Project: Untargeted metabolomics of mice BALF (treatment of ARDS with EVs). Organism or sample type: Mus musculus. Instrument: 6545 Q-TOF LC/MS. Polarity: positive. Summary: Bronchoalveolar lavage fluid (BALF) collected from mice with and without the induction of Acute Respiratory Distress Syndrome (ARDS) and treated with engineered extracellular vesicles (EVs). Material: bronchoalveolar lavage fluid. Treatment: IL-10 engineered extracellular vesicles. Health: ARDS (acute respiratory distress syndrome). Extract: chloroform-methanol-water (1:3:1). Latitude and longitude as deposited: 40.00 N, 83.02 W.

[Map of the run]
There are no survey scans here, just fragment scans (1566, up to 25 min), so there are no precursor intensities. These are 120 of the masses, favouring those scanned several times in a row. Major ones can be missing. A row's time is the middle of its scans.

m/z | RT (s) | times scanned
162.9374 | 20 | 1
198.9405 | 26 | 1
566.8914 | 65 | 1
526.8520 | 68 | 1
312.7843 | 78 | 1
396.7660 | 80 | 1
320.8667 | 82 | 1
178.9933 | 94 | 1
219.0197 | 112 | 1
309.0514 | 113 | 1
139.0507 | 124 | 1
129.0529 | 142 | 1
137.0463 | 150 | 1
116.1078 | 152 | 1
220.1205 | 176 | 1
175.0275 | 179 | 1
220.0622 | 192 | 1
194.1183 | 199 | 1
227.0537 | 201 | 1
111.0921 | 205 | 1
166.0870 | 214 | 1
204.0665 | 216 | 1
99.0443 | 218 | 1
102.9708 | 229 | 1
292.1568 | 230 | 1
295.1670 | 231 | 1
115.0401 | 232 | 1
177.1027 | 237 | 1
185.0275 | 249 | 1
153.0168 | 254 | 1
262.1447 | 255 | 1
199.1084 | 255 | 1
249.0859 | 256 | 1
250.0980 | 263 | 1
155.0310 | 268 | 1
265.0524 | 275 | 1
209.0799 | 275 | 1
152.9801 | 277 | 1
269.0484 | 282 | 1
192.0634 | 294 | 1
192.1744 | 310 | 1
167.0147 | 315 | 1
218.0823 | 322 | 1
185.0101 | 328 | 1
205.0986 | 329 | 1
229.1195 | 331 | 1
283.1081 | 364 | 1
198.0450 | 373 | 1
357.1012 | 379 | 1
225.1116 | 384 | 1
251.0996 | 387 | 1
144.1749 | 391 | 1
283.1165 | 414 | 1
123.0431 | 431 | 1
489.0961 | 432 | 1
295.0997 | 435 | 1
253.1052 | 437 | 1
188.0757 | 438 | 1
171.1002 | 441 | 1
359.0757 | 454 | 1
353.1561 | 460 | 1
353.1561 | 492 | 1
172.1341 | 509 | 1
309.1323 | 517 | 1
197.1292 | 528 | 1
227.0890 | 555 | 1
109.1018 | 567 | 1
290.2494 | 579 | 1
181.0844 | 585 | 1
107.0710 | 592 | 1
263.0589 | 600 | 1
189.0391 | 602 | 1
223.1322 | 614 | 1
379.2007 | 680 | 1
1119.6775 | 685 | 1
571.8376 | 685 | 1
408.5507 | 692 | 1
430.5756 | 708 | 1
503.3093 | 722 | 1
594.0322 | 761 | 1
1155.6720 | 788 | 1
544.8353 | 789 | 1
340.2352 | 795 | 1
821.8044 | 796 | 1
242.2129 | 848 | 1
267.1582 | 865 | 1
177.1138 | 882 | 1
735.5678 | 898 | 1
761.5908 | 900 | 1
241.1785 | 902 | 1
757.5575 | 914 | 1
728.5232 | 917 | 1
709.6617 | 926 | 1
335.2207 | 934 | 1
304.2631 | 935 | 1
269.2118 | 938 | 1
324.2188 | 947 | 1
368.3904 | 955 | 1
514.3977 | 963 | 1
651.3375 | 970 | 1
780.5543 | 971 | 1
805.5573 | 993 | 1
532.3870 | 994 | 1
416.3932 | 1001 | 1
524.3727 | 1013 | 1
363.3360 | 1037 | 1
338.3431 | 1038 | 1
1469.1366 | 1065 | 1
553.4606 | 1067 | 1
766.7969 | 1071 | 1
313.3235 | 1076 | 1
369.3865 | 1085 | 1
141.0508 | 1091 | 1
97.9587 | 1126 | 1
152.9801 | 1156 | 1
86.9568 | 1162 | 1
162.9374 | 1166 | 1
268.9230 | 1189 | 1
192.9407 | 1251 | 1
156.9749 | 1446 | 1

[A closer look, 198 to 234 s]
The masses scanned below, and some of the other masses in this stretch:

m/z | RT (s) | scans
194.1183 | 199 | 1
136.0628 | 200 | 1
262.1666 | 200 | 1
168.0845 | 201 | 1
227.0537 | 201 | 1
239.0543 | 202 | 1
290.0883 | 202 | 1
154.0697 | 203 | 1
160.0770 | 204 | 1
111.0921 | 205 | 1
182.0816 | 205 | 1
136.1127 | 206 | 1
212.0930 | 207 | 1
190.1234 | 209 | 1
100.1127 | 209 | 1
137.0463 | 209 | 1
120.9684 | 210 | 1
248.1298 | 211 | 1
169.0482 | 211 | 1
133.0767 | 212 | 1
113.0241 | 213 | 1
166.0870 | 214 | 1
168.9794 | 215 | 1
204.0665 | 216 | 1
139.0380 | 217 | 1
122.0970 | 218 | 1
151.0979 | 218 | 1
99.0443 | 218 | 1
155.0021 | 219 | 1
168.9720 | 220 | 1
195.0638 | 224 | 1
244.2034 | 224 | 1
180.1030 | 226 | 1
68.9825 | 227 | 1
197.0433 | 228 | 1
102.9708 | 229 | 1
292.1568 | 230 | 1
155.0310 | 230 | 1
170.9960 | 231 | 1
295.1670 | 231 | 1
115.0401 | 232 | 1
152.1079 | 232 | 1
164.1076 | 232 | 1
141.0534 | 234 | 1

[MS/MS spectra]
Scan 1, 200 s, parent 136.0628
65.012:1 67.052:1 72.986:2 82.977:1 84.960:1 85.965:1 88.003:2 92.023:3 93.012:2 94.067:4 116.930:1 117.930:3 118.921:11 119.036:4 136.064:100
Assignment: Best ion formula, uncertain: C5H6N5+.

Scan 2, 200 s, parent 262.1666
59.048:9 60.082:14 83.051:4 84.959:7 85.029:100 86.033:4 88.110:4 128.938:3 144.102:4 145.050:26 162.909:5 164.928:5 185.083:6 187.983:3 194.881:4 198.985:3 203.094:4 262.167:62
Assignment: Level 3: CAR 5:0;O | C12H23NO5 | [M+H]+. Only the carbons, unsaturation and extra oxygens of the chain are known.
Annotated peaks: 262.167 C12H24NO5+ (precursor); 185.083 C9H13O4+; 145.050 C6H9O4+ (loss of C6H15NO); 144.102 C7H14NO2+ (loss of C5H10O3); 85.029 C4H5O2+ (loss of C8H19NO3); 60.082 C3H10N+; 59.048 C3H7O+

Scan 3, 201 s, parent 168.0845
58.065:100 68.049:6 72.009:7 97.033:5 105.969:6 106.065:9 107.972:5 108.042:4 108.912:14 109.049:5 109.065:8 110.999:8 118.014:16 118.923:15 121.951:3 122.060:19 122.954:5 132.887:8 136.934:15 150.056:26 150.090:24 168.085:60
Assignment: Not annotated.

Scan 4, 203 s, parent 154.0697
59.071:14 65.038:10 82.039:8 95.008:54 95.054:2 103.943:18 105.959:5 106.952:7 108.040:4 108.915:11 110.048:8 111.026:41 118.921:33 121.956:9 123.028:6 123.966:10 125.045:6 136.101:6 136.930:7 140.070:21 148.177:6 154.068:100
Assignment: Precursor loses CH5N to 123.028.

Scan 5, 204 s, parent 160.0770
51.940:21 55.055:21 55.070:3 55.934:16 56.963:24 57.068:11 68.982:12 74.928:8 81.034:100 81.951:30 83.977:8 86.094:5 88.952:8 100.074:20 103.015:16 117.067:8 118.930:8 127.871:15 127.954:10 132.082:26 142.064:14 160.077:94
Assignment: Likely formula C10H9NO ([M+H]+, ion C10H10NO+).

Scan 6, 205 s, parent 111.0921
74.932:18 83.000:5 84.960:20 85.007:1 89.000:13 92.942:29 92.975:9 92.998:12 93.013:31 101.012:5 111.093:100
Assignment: Best ion formula, uncertain: C6H11N2+.

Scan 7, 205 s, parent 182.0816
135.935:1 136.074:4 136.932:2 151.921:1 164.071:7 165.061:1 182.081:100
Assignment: Likely formula C9H11NO3 ([M+H]+, ion C9H12NO3+). (p = 0.95).
Annotated peaks: 182.081 C9H12NO3+ (precursor); 164.071 C9H10NO2+ (loss of H2O)

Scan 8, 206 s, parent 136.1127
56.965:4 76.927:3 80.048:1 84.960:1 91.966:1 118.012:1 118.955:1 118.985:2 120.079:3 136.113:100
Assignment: Best ion formula, uncertain: C9H14N+.

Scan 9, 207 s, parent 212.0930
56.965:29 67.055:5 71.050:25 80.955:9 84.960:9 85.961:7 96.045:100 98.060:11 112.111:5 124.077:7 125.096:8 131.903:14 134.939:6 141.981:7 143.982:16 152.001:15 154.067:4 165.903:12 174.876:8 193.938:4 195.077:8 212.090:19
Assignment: Likely formula C10H13NO4 ([M+H]+, ion C10H14NO4+). (p = 0.80).
Annotated peaks: 212.090 C10H14NO4+ (precursor); 125.096 C8H13O+ (loss of C2HNO3); 124.077 C7H10NO+ (loss of C3H4O3); 98.060 C5H8NO+ (loss of C5H6O3); 96.045 C5H6NO+ (loss of C5H8O3); 71.050 C4H7O+ (loss of C6H7NO3); 67.055 C5H7+ (loss of C5H7NO4)

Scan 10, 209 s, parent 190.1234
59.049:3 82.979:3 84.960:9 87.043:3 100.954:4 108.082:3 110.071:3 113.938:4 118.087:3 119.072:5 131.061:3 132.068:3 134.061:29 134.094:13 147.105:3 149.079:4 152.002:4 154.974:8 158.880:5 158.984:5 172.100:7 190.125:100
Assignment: Best ion formula, uncertain: C12H16NO+.

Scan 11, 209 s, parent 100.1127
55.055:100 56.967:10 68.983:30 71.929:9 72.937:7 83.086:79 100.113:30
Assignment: Composition C6H14N+; not identified further. A better scan would help confirm this. (p = 0.98).
Annotated peaks: 100.113 C6H14N+ (precursor); 83.086 C6H11+ (loss of NH3); 55.055 C4H7+ (loss of C2H7N)

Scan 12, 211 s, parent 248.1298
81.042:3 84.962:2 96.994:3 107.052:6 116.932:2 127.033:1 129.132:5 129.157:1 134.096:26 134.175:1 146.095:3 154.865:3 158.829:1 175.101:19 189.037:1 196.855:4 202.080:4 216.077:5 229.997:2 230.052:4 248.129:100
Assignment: Best ion formula, uncertain: C14H18NO3+. (p = 0.59).
Annotated peaks: 248.129 C14H18NO3+ (precursor); 134.096 C9H12N+ (loss of C5H6O3)

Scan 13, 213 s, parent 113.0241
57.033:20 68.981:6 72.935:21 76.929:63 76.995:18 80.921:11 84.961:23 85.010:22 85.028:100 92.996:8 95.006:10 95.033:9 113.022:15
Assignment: Likely formula C5H4O3 ([M+H]+, ion C5H5O3+). Much of the strong signal is not assigned to this ion.

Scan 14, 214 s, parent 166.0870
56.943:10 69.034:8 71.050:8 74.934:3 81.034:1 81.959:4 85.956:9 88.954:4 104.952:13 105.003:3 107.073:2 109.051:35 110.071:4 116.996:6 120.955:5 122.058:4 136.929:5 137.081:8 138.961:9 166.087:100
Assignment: Likely formula C9H11NO2 ([M+H]+, ion C9H12NO2+).

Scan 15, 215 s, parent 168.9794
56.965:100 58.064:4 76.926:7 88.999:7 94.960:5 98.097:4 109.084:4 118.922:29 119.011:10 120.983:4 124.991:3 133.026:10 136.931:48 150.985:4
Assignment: Likely inorganic or metal-containing ion. (p = 0.80)

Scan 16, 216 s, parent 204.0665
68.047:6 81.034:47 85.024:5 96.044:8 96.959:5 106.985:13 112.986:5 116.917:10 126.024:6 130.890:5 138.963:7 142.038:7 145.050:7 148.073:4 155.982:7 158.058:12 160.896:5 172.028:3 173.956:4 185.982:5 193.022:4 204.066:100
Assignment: Likely formula C11H9NO3 ([M+H]+, ion C11H10NO3+).

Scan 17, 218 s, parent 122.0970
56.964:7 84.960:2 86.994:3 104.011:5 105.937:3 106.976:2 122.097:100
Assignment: Best ion formula, uncertain: C8H12N+.

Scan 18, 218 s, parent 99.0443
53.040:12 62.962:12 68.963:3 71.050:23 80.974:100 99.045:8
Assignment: Best ion formula, uncertain: C5H7O2+.

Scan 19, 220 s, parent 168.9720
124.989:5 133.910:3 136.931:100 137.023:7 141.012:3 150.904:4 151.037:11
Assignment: Likely inorganic or metal-containing ion. (p = 0.80)

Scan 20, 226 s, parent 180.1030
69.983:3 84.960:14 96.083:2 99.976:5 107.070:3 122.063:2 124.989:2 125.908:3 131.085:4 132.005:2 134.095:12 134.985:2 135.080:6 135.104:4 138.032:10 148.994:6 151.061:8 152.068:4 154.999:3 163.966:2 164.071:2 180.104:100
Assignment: No confident match or formula.

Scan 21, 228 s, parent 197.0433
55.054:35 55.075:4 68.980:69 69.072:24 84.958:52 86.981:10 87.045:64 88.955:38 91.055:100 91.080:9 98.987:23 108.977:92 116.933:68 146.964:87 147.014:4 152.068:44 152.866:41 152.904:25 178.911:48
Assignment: Unknown.

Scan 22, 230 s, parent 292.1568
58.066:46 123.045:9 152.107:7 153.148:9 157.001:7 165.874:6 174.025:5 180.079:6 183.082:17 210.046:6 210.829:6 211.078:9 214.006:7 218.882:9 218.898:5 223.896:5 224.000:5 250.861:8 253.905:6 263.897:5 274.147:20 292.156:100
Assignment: Best ion formula, uncertain: C16H22NO4+. (p = 0.70).
Annotated peaks: 292.156 C16H22NO4+ (precursor); 274.147 C16H20NO3+ (loss of H2O); 183.082 C13H11O+; 152.107 C9H14NO+ (loss of C7H8O3); 123.045 C7H7O2+ (loss of C9H15NO2); 58.066 C3H8N+

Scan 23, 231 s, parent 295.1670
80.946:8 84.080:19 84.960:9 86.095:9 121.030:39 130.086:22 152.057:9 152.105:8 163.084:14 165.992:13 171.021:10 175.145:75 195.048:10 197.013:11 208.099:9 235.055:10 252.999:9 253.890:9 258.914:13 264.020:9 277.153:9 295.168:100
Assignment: Best ion formula, uncertain: C15H23N2O4+. (p = 0.63).
Annotated peaks: 295.168 C15H23N2O4+ (precursor); 175.145 C8H19N2O2+ (loss of C7H4O2); 130.086 C6H12NO2+ (loss of C9H11NO2); 121.030 C7H5O2+ (loss of C8H18N2O2); 84.080 C5H10N+

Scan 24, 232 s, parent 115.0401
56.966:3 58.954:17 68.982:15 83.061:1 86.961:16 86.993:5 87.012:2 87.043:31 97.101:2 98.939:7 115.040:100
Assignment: Likely formula C5H6O3 ([M+H]+, ion C5H7O3+).

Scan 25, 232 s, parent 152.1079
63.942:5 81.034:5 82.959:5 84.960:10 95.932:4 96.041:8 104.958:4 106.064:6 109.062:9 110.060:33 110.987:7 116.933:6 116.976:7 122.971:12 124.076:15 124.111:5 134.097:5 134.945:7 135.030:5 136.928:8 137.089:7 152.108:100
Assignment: Composition C9H14NO+; not identified further.

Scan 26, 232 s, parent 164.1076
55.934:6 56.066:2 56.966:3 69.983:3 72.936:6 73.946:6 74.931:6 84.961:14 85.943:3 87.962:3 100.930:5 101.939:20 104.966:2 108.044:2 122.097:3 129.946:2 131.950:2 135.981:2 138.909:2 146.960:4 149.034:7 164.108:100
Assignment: Precursor loses C2H2O to 122.097, C4H8 to 108.044.

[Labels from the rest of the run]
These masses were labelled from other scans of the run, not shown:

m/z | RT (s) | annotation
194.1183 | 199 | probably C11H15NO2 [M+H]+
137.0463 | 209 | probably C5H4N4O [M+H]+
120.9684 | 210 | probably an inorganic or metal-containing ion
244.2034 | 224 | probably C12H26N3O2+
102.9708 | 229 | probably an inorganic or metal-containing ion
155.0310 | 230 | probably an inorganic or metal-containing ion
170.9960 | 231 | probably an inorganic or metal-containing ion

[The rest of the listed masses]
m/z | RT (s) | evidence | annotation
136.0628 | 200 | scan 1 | tentatively C5H6N5+
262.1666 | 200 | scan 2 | CAR 5:0;O, C12H23NO5 [M+H]+
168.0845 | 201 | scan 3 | unlabelled
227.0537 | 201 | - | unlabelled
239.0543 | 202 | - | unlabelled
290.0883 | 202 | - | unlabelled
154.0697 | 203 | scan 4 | unlabelled
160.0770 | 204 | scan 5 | probably C10H9NO [M+H]+
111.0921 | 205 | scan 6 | tentatively C6H11N2+
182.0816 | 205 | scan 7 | probably C9H11NO3 [M+H]+
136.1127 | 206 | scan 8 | tentatively C9H14N+
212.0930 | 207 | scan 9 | probably C10H13NO4 [M+H]+
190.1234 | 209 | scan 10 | tentatively C12H16NO+
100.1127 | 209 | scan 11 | probably C6H14N+
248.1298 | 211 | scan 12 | tentatively C14H18NO3+
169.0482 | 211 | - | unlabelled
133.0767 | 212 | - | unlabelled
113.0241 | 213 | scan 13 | probably C5H4O3 [M+H]+ (the spectrum may be mixed)
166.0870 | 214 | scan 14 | probably C9H11NO2 [M+H]+
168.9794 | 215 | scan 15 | probably an inorganic or metal-containing ion
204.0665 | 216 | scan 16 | probably C11H9NO3 [M+H]+
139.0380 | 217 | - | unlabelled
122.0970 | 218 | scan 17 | tentatively C8H12N+
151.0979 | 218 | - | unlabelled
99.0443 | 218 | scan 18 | tentatively C5H7O2+
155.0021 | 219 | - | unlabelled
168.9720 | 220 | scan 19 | probably an inorganic or metal-containing ion
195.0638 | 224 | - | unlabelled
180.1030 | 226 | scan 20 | unlabelled
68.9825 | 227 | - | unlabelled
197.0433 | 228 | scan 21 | unlabelled
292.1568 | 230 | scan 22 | tentatively C16H22NO4+
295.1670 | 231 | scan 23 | tentatively C15H23N2O4+
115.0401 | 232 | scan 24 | probably C5H6O3 [M+H]+
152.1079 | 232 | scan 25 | probably C9H14NO+
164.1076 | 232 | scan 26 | unlabelled
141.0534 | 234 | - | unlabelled